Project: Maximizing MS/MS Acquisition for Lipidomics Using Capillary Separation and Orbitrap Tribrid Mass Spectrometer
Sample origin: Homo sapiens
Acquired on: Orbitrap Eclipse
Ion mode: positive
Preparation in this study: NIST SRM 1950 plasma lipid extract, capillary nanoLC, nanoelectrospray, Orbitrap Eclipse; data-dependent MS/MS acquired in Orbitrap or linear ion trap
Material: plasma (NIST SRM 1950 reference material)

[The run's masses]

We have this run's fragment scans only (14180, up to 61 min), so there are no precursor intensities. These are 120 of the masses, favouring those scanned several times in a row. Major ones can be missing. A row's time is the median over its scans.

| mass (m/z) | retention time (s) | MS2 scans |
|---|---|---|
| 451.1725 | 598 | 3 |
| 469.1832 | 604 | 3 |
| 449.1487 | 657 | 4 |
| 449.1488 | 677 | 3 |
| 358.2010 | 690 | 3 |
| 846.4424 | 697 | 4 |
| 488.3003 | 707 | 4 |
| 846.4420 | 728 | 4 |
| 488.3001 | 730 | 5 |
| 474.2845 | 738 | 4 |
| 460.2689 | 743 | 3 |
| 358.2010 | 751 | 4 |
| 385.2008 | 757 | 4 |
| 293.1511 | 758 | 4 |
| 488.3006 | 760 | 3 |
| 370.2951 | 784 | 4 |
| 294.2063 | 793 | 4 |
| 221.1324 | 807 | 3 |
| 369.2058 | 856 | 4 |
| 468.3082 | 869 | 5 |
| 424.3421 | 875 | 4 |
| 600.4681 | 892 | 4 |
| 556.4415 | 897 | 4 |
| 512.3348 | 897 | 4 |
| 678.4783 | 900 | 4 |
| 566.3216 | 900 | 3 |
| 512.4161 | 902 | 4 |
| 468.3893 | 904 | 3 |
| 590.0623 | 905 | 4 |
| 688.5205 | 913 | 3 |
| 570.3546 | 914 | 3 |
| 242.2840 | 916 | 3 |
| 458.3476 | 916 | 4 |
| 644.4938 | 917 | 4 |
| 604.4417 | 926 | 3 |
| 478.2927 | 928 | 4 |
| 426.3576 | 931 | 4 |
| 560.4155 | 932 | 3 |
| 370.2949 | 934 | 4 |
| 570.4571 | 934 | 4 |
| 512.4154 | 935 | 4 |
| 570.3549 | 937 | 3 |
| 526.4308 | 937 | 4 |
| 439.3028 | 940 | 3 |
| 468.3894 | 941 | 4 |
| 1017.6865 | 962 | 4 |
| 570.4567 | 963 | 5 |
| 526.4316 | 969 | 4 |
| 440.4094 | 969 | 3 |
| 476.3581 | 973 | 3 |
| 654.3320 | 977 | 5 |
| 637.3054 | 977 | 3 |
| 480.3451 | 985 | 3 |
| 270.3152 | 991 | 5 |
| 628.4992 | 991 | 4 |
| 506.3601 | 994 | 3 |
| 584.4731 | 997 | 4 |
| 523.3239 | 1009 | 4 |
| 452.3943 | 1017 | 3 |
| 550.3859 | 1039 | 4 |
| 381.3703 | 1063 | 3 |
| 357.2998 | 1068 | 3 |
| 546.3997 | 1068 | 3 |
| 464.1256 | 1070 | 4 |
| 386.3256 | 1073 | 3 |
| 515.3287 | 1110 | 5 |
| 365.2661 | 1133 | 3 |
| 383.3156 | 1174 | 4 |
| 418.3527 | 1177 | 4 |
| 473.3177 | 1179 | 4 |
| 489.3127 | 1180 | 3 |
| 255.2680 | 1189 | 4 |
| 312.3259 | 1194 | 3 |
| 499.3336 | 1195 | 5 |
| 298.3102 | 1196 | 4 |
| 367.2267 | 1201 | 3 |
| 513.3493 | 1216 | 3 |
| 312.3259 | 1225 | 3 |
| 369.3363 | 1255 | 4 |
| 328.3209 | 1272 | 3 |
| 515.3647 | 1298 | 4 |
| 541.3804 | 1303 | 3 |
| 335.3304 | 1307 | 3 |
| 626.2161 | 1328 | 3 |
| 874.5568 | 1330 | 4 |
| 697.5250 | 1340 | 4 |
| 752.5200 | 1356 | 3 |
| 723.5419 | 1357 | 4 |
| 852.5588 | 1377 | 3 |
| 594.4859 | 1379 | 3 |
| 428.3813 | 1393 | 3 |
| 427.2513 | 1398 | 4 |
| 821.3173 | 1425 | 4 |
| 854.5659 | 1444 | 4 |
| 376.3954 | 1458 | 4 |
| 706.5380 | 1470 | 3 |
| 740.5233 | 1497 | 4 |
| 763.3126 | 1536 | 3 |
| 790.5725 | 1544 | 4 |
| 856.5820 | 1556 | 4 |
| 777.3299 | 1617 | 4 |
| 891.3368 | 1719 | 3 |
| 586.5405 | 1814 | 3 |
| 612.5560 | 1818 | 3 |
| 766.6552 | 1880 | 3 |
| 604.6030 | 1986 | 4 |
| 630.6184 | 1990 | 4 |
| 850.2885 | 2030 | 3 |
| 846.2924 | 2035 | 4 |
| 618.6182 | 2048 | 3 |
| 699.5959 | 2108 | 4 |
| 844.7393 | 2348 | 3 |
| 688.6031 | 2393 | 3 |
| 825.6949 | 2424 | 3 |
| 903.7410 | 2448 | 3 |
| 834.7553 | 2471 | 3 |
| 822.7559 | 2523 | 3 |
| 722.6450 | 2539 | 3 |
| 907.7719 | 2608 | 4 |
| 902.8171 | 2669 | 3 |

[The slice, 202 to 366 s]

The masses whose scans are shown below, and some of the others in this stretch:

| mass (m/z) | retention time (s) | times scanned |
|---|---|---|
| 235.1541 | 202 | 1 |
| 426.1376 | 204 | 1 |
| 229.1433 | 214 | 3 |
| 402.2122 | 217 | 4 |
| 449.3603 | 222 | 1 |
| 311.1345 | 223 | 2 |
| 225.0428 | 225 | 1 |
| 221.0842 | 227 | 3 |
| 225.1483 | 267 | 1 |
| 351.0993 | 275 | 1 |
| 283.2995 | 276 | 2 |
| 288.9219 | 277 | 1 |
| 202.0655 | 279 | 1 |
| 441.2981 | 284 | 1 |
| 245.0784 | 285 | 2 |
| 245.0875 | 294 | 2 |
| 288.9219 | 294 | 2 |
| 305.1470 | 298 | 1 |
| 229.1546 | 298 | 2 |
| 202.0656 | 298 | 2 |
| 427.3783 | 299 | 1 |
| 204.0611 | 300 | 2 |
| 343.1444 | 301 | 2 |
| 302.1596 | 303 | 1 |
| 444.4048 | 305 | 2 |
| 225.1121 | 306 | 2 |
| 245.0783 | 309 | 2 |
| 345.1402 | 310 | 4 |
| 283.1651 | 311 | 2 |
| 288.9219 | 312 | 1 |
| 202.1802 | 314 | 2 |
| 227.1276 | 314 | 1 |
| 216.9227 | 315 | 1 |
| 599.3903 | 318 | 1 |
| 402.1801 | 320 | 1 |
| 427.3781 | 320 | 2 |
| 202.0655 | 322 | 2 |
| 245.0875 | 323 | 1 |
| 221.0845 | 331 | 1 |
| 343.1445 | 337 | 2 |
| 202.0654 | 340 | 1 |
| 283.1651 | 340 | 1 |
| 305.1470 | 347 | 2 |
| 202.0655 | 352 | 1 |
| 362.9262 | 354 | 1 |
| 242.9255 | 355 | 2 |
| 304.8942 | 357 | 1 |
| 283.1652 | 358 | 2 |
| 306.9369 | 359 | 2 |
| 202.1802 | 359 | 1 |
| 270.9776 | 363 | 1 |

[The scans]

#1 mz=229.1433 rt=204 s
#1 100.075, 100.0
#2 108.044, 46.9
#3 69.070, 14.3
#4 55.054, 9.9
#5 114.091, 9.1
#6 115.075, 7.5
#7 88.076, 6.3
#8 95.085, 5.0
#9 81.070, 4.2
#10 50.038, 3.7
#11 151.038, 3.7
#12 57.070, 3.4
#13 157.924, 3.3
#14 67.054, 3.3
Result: Ion formula probably C12H21O4+. Another ion of the same compound would help confirm this. Some main peaks are unassigned, so the spectrum may be mixed.

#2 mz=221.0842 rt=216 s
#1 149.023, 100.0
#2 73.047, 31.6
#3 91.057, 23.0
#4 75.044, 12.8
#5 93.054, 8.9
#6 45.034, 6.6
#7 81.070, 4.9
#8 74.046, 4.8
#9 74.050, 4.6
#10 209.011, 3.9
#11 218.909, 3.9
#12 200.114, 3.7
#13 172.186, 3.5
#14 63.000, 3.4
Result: Fragments with one fitting formula: 93.054 C3H9O3+, 75.044 C3H7O2+, 45.034 C2H5O+. No confident formula. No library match.

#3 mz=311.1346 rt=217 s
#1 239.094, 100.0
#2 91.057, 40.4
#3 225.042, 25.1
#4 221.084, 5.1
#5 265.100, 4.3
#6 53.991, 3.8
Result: Likely siloxane background ion. This scan alone may not settle the call. (p = 0.93)

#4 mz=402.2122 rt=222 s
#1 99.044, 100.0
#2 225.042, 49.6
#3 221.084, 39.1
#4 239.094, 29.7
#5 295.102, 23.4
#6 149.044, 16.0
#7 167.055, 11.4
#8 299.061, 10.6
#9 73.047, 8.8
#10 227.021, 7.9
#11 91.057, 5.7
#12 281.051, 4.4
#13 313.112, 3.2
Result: Likely siloxane background ion. (p = 0.95)

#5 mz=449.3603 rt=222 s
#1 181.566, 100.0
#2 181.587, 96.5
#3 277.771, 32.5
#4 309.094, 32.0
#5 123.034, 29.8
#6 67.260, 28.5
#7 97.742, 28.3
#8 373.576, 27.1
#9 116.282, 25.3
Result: The ion is C26H50NaO4+. Another ion of the same compound would help confirm this. Some main peaks are unassigned, so the spectrum may be mixed.

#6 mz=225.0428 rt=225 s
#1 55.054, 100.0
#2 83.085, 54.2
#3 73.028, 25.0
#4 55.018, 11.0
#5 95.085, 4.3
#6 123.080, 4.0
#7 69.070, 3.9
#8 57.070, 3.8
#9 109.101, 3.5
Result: Candidate ion formulas, none certain: C7H13O6S+ 0.80. Top candidate: [M+H]+ of C7H12O6S. If C7H13O6S+: fragments: 95.085 C7H11+, 83.085 C6H11+, 73.028 C3H5O2+, 55.054 C4H7+, 55.018 C3H3O+. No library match.

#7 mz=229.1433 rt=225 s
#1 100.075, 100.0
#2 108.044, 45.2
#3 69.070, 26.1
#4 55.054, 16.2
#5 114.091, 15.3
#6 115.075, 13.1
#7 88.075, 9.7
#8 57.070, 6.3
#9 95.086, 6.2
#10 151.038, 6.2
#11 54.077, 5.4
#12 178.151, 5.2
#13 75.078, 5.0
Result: Ion formula probably C12H21O4+. Another ion of the same compound would help confirm this. Some main peaks are unassigned, so the spectrum may be mixed.

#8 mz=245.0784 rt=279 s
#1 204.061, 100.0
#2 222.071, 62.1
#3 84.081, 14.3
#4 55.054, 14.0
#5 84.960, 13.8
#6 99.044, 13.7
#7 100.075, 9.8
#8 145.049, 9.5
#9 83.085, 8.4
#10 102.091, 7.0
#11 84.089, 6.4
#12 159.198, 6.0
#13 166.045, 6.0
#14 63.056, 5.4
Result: Fragments with one fitting formula: 100.075 C5H10NO+, 99.044 C5H7O2+, 84.081 C5H10N+, 83.085 C6H11+, 55.054 C4H7+. No confident formula. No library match.

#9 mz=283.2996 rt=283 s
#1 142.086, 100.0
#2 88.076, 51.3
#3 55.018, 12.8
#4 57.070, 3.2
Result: Fragments with one fitting formula: 55.018 C3H3O+. No confident formula. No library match.

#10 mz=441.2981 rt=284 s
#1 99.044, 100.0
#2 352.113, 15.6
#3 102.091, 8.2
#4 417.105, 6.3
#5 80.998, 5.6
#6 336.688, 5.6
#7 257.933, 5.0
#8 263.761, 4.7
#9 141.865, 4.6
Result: Fragments with one fitting formula: 102.091 C5H12NO+, 99.044 C5H7O2+. No confident formula. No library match.

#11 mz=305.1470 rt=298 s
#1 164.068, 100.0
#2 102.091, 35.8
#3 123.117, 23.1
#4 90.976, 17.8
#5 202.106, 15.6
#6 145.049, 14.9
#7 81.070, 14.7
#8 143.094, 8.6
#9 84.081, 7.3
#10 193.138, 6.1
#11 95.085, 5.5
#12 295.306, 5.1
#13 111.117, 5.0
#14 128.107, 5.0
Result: The ion is C14H22N2NaO4+. (p = 0.98).
Peaks: 81.070 = C6H9+; 84.081 = C5H10N+; 95.085 = C7H11+; 102.091 = C5H12NO+; 111.117 = C8H15+; 123.117 = C9H15+; 128.107 = C7H14NO+; 145.049 = C6H9O4+; 164.068 = C7H11NNaO2+; 202.106 = C9H16NO4+

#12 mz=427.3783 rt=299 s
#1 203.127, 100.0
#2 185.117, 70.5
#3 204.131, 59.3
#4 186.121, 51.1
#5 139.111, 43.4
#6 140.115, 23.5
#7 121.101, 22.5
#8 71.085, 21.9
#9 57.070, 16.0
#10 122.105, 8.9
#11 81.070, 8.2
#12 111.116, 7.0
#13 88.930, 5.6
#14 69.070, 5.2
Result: C26H51O4+; most likely C26H50O4 as [M+H]+. No structure assigned. (p = 0.99).
Ranked candidates for C26H50O4 [M+H]+: bis (2ethylhexyl) sebacate, CCCCC(CC)COC(=O)CCCCCCCCC(=O)OCC(CC)CCCC: 10%; Dioctyl sebacate, CCCCCCCCOC(=O)CCCCCCCCC(=O)OCCCCCCCC: 10%; bis(6-methylheptyl) decanedioate, CC(C)CCCCCOC(=O)CCCCCCCCC(=O)OCCCCCC(C)C: 3%; none of these: 77%
Peaks: 57.070 = C4H9+; 69.070 = C5H9+; 71.085 = C5H11+; 81.070 = C6H9+; 111.116 = C8H15+; 121.101 = C9H13+; 139.111 = C9H15O+; 185.117 = C10H17O3+; 203.127 = C10H19O4+

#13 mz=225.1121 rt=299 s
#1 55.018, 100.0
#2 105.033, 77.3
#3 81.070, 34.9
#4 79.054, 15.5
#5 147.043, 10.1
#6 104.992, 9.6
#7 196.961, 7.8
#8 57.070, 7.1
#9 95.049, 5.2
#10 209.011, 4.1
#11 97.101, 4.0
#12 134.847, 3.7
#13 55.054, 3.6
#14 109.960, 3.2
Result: C12H17O4+; most likely C12H16O4 as [M+H]+. No structure assigned. (p = 0.92).
Ranked candidates for C12H16O4 [M+H]+: (2-prop-2-enoyloxycyclohexyl) prop-2-enoate, C=CC(=O)OC1CCCCC1OC(=O)C=C: 8%; (4-prop-2-enoyloxycyclohexyl) prop-2-enoate, C=CC(=O)OC1CCC(OC(=O)C=C)CC1: 8%; (3-prop-2-enoyloxycyclohexyl) prop-2-enoate, C=CC(=O)OC1CCCC(OC(=O)C=C)C1: 3%; none of these: 81%
Peaks: 55.018 = C3H3O+; 57.070 = C4H9+; 79.054 = C6H7+; 81.070 = C6H9+; 95.049 = C6H7O+; 97.101 = C7H13+; 105.033 = C7H5O+; 147.043 = C9H7O2+

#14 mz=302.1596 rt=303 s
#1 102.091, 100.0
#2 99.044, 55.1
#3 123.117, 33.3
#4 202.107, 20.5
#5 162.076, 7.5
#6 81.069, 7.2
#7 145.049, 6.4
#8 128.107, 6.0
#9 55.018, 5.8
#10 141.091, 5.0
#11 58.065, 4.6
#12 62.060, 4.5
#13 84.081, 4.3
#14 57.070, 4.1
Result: The ion is C14H24NO6+. (p = 0.94). Likely class: Carboxylic acids and derivatives.
Peaks: 55.018 = C3H3O+; 57.070 = C4H9+; 58.065 = C3H8N+; 62.060 = C2H8NO+; 81.069 = C6H9+; 84.081 = C5H10N+; 99.044 = C5H7O2+; 102.091 = C5H12NO+; 123.117 = C9H15+; 128.107 = C7H14NO+; 141.091 = C8H13O2+; 145.049 = C6H9O4+; 162.076 = C6H12NO4+; 202.107 = C9H16NO4+

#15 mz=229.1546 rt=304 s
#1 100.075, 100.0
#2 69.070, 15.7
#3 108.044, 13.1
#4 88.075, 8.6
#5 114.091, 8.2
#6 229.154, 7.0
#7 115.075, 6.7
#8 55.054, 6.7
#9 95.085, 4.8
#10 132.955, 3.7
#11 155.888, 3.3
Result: Ion formula probably C11H21N2O3+. (p = 0.81).
Peaks: 55.054 = C4H7+; 69.070 = C5H9+; 88.075 = C4H10NO+; 95.085 = C7H11+; 100.075 = C5H10NO+; 108.044 = C6H6NO+; 114.091 = C6H12NO+; 115.075 = C6H11O2+; 229.154 = C11H21N2O3+ precursor

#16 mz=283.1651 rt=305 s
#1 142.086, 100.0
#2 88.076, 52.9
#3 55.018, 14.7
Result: Ion formula probably C14H23N2O4+. (p = 0.74).
Peaks: 55.018 = C3H3O+; 88.076 = C4H10NO+; 142.086 = C7H12NO2+

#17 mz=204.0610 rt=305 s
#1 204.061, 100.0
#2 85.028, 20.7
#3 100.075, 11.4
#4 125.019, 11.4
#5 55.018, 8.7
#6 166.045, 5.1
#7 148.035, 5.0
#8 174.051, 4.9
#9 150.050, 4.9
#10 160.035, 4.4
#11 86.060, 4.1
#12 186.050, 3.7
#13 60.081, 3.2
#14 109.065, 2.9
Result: Level 4: C6H10N3O5+.
Peaks: 55.018 = C3H3O+; 60.081 = C3H10N+; 85.028 = C4H5O2+; 86.060 = C4H8NO+; 100.075 = C5H10NO+; 148.035 = C3H6N3O4+; 150.050 = C3H8N3O4+; 160.035 = C4H6N3O4+; 166.045 = C3H8N3O5+; 174.051 = C5H8N3O4+; 186.050 = C6H8N3O4+; 204.061 = C6H10N3O5+ precursor

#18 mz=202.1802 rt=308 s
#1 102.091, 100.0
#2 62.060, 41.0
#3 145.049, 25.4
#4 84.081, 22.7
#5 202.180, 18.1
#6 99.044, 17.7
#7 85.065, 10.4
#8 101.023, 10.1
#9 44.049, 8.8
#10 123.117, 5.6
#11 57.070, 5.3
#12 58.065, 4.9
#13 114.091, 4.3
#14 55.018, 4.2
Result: Formula C11H23NO2, ion [M+H]+. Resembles 4-Hydroxy-1-(2-hydroxyethyl)-2,2,6,6-tetramethylpiperidine (CC1(C)CC(O)CC(C)(C)N1CCO) but not peak for peak; possibly an isomer.
Peaks: 44.049 = C2H6N+; 57.070 = C4H9+; 58.065 = C3H8N+; 62.060 = C2H8NO+; 84.081 = C5H10N+; 85.065 = C5H9O+; 102.091 = C5H12NO+; 123.117 = C9H15+; 202.180 = C11H24NO2+ precursor

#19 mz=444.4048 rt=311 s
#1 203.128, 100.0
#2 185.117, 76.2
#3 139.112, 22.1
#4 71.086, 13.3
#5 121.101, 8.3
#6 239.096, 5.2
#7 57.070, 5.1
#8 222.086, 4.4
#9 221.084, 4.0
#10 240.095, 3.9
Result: The ion is C26H54NO4+. (p = 1.00). Likely class: Fatty Acyls.
Peaks: 57.070 = C4H9+; 71.086 = C5H11+; 121.101 = C9H13+; 139.112 = C9H15O+; 185.117 = C10H17O3+; 203.128 = C10H19O4+

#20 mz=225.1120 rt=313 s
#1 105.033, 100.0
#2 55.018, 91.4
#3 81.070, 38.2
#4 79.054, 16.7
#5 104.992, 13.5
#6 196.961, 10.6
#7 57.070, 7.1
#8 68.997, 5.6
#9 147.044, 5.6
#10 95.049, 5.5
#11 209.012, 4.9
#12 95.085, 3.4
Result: C12H17O4+; most likely C12H16O4 as [M+H]+. No structure assigned. (p = 0.92).
Ranked candidates for C12H16O4 [M+H]+: (2-prop-2-enoyloxycyclohexyl) prop-2-enoate, C=CC(=O)OC1CCCCC1OC(=O)C=C: 8%; (4-prop-2-enoyloxycyclohexyl) prop-2-enoate, C=CC(=O)OC1CCC(OC(=O)C=C)CC1: 8%; (3-prop-2-enoyloxycyclohexyl) prop-2-enoate, C=CC(=O)OC1CCCC(OC(=O)C=C)C1: 3%; none of these: 81%
Peaks: 55.018 = C3H3O+; 57.070 = C4H9+; 68.997 = C3HO2+; 79.054 = C6H7+; 81.070 = C6H9+; 95.049 = C6H7O+; 105.033 = C7H5O+; 147.044 = C9H7O2+

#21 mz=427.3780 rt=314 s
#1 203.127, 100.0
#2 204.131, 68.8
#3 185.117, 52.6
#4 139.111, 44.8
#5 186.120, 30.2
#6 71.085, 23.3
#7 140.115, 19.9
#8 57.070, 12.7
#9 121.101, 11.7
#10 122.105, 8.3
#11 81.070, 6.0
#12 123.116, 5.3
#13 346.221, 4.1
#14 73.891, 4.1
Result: C26H51O4+; most likely C26H50O4 as [M+H]+. No structure assigned. (p = 0.99). Likely class: Fatty Acyls.
Ranked candidates for C26H50O4 [M+H]+: bis (2ethylhexyl) sebacate, CCCCC(CC)COC(=O)CCCCCCCCC(=O)OCC(CC)CCCC: 10%; Dioctyl sebacate, CCCCCCCCOC(=O)CCCCCCCCC(=O)OCCCCCCCC: 10%; bis(6-methylheptyl) decanedioate, CC(C)CCCCCOC(=O)CCCCCCCCC(=O)OCCCCCC(C)C: 3%; none of these: 77%
Peaks: 57.070 = C4H9+; 71.085 = C5H11+; 81.070 = C6H9+; 121.101 = C9H13+; 123.116 = C9H15+; 139.111 = C9H15O+; 185.117 = C10H17O3+; 203.127 = C10H19O4+

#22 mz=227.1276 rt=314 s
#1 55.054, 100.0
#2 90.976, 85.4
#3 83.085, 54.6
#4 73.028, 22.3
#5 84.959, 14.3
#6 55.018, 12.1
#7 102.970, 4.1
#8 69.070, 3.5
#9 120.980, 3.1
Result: C12H19O4+; most likely C12H18O4 as [M+H]+. No structure assigned. (p = 0.98).
Peaks: 55.018 = C3H3O+; 55.054 = C4H7+; 73.028 = C3H5O2+; 83.085 = C6H11+

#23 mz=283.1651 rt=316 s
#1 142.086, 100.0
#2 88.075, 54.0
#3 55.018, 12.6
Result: Ion formula probably C14H23N2O4+. (p = 0.74).
Peaks: 55.018 = C3H3O+; 88.075 = C4H10NO+; 142.086 = C7H12NO2+

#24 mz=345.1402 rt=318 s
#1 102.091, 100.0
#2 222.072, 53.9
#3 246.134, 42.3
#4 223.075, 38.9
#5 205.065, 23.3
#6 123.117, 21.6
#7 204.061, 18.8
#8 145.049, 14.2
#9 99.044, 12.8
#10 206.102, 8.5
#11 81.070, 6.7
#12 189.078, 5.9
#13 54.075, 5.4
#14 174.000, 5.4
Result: Fragments with one fitting formula: 123.117 C9H15+, 102.091 C5H12NO+, 81.070 C6H9+. Candidate ion formulas, none certain: C13H21N4O7+ 0.33. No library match.

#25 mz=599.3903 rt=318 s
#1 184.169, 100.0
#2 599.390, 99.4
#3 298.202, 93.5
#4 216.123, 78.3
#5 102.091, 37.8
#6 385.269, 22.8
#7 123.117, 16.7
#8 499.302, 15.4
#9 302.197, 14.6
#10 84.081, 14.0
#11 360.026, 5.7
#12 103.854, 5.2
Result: Candidate ion formulas, none certain: C31H55N2O9+ 0.50. If C31H55N2O9+: assigned product ions: 499.302 C25H43N2O8+, 385.269 C20H37N2O5+, 298.202 C16H28NO4+, 216.123 C10H18NO4+, 184.169 C11H22NO+, 123.117 C9H15+, 102.091 C5H12NO+, 84.081 C5H10N+. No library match.

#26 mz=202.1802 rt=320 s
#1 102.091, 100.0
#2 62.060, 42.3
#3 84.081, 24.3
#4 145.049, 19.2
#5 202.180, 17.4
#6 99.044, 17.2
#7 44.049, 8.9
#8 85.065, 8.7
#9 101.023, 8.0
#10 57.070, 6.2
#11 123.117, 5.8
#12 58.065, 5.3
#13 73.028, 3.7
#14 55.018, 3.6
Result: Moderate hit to 4-Hydroxy-1-(2-hydroxyethyl)-2,2,6,6-tetramethylpiperidine, CC1(C)CC(O)CC(C)(C)N1CCO; C11H23NO2 as [M+H]+. The formula is firmer than the structure.
Peaks: 44.049 = C2H6N+; 57.070 = C4H9+; 58.065 = C3H8N+; 62.060 = C2H8NO+; 84.081 = C5H10N+; 85.065 = C5H9O+; 102.091 = C5H12NO+; 123.117 = C9H15+; 202.180 = C11H24NO2+ precursor

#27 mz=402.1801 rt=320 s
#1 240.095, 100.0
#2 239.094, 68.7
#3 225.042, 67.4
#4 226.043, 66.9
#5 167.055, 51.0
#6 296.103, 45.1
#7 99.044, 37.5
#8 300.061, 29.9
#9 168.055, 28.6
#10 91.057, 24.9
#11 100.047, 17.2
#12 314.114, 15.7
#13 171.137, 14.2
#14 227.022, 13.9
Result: Fragments with one fitting formula: 168.055 C10H6N3+, 99.044 C5H7O2+. No confident formula. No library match.

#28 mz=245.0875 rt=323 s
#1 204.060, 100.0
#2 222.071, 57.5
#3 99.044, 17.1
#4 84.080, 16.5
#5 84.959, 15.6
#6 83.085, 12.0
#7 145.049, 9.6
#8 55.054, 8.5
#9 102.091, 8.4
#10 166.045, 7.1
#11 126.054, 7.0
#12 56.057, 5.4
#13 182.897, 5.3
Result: Fragments with one fitting formula: 126.054 C6H8NO2+, 99.044 C5H7O2+, 84.080 C5H10N+, 83.085 C6H11+, 55.054 C4H7+. Commonly read as 84.080 (lysine or pipecolate immonium), though other structures fit. No confident formula. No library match.

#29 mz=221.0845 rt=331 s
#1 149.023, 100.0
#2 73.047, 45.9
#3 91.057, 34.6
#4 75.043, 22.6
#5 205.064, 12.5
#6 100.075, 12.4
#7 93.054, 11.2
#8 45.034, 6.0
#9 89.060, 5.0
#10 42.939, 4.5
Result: Fragments with one fitting formula: 93.054 C3H9O3+, 75.043 C3H7O2+, 45.034 C2H5O+. No confident formula. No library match.

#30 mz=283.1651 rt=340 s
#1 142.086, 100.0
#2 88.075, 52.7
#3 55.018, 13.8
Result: Ion formula probably C14H23N2O4+. (p = 0.74).
Peaks: 55.018 = C3H3O+; 88.075 = C4H10NO+; 142.086 = C7H12NO2+

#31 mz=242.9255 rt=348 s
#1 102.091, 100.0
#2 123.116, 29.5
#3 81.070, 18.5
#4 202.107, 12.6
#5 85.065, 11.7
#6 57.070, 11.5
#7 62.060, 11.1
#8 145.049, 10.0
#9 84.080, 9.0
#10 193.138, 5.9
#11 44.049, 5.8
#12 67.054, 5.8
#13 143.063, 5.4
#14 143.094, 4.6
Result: No confident formula. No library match.

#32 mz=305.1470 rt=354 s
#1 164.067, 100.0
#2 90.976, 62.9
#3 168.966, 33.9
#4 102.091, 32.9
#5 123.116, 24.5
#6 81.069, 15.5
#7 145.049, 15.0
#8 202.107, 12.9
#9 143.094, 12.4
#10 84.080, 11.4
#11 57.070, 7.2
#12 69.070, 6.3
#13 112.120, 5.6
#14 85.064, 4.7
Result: The ion is C14H22N2NaO4+. (p = 0.98).
Peaks: 57.070 = C4H9+; 69.070 = C5H9+; 81.069 = C6H9+; 84.080 = C5H10N+; 85.064 = C5H9O+; 102.091 = C5H12NO+; 123.116 = C9H15+; 145.049 = C6H9O4+; 164.067 = C7H11NNaO2+; 202.107 = C9H16NO4+

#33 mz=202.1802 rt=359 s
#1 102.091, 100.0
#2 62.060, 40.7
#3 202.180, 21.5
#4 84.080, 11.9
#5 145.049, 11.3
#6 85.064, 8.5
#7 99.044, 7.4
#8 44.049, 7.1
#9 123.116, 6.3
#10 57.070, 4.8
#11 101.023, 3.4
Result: [M+H]+ of 4-Hydroxy-1-(2-hydroxyethyl)-2,2,6,6-tetramethylpiperidine (C11H23NO2); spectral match. N1(CCO)C(C)(C)CC(O)CC1(C)C.
Peaks: 44.049 = C2H6N+; 57.070 = C4H9+; 62.060 = C2H8NO+; 84.080 = C5H10N+ tetrahydropyridinium (piperidine type); 85.064 = C5H9O+; 102.091 = C5H12NO+; 123.116 = C9H15+; 202.180 = C11H24NO2+ precursor

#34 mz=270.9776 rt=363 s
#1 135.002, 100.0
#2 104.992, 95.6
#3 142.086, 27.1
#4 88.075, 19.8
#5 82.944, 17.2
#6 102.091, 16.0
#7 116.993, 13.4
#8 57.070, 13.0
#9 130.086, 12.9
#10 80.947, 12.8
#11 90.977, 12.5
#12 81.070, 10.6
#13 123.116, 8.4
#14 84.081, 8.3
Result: Fragments with one fitting formula: 57.070 C4H9+. No confident formula. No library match.

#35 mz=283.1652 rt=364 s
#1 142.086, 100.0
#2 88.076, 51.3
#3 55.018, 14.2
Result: Ion formula probably C14H23N2O4+. (p = 0.74).
Peaks: 55.018 = C3H3O+; 88.076 = C4H10NO+; 142.086 = C7H12NO2+

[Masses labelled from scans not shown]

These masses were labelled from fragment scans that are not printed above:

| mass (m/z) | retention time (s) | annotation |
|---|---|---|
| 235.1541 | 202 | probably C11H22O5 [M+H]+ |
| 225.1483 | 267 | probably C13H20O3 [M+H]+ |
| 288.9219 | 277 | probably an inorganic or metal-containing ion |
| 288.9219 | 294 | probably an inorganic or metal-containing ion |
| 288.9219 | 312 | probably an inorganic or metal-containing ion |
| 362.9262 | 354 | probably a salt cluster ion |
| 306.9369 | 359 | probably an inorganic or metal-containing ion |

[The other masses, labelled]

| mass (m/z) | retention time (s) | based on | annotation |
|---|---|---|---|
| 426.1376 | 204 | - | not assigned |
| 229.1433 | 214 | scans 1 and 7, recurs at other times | tentatively C12H21O4+ (the spectrum may be mixed) (perhaps background, or a peak's tail) |
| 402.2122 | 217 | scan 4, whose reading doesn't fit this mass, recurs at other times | not assigned (perhaps background, or a peak's tail) |
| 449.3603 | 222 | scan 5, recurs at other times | probably C26H50NaO4+ (the spectrum may be mixed) (perhaps background, or a peak's tail) |
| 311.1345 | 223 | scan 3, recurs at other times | probably a siloxane background ion (perhaps background, or a peak's tail) |
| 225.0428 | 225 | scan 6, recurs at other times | not assigned (perhaps background, or a peak's tail) |
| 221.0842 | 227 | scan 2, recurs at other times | not assigned (perhaps background, or a peak's tail) |
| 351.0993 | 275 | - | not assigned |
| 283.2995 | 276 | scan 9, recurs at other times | not assigned (perhaps background, or a peak's tail) |
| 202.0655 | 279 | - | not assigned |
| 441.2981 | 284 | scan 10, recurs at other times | not assigned (perhaps background, or a peak's tail) |
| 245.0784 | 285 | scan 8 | not assigned |
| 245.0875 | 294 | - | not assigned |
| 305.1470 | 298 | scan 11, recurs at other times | C14H22N2NaO4+ (perhaps background, or a peak's tail) |
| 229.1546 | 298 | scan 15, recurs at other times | tentatively C11H21N2O3+ (perhaps background, or a peak's tail) |
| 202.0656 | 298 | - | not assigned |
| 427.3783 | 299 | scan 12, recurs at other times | probably C26H50O4 [M+H]+ (perhaps background, or a peak's tail) |
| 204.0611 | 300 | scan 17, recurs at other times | C6H10N3O5+ (perhaps background, or a peak's tail) |
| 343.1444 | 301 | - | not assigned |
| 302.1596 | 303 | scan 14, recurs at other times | C14H24NO6+ (perhaps background, or a peak's tail) |
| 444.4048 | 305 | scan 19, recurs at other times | C26H54NO4+ (perhaps background, or a peak's tail) |
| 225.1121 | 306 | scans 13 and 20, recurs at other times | probably C12H16O4 [M+H]+ (perhaps background, or a peak's tail) |
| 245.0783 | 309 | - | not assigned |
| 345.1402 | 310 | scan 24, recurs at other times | not assigned (perhaps background, or a peak's tail) |
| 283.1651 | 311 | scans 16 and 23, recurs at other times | tentatively C14H23N2O4+ (perhaps background, or a peak's tail) |
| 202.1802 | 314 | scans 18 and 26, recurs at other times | tentatively 4-Hydroxy-1-(2-hydroxyethyl)-2,2,6,6-tetramethylpiperidine or an isomer, C11H23NO2 [M+H]+, usually a lab contaminant (perhaps background, or a peak's tail) |
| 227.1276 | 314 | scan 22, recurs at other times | probably C12H18O4 [M+H]+ (perhaps background, or a peak's tail) |
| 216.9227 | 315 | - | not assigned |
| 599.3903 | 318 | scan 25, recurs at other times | not assigned (perhaps background, or a peak's tail) |
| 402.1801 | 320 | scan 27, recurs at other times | not assigned (perhaps background, or a peak's tail) |
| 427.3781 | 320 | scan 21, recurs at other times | probably C26H50O4 [M+H]+ (perhaps background, or a peak's tail) |
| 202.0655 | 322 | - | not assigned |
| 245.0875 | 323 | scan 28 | not assigned |
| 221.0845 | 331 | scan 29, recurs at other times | not assigned (perhaps background, or a peak's tail) |
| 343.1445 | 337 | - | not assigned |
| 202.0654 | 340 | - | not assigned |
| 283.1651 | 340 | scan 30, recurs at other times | tentatively C14H23N2O4+ (perhaps background, or a peak's tail) |
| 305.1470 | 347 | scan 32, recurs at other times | C14H22N2NaO4+ (perhaps background, or a peak's tail) |
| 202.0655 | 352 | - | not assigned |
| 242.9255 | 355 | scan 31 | not assigned |
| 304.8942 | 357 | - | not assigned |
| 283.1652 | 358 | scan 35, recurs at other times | tentatively C14H23N2O4+ (perhaps background, or a peak's tail) |
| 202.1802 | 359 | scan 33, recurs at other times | putatively 4-Hydroxy-1-(2-hydroxyethyl)-2,2,6,6-tetramethylpiperidine, C11H23NO2 [M+H]+, usually a lab contaminant (perhaps background, or a peak's tail) |
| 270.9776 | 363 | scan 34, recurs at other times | not assigned (perhaps background, or a peak's tail) |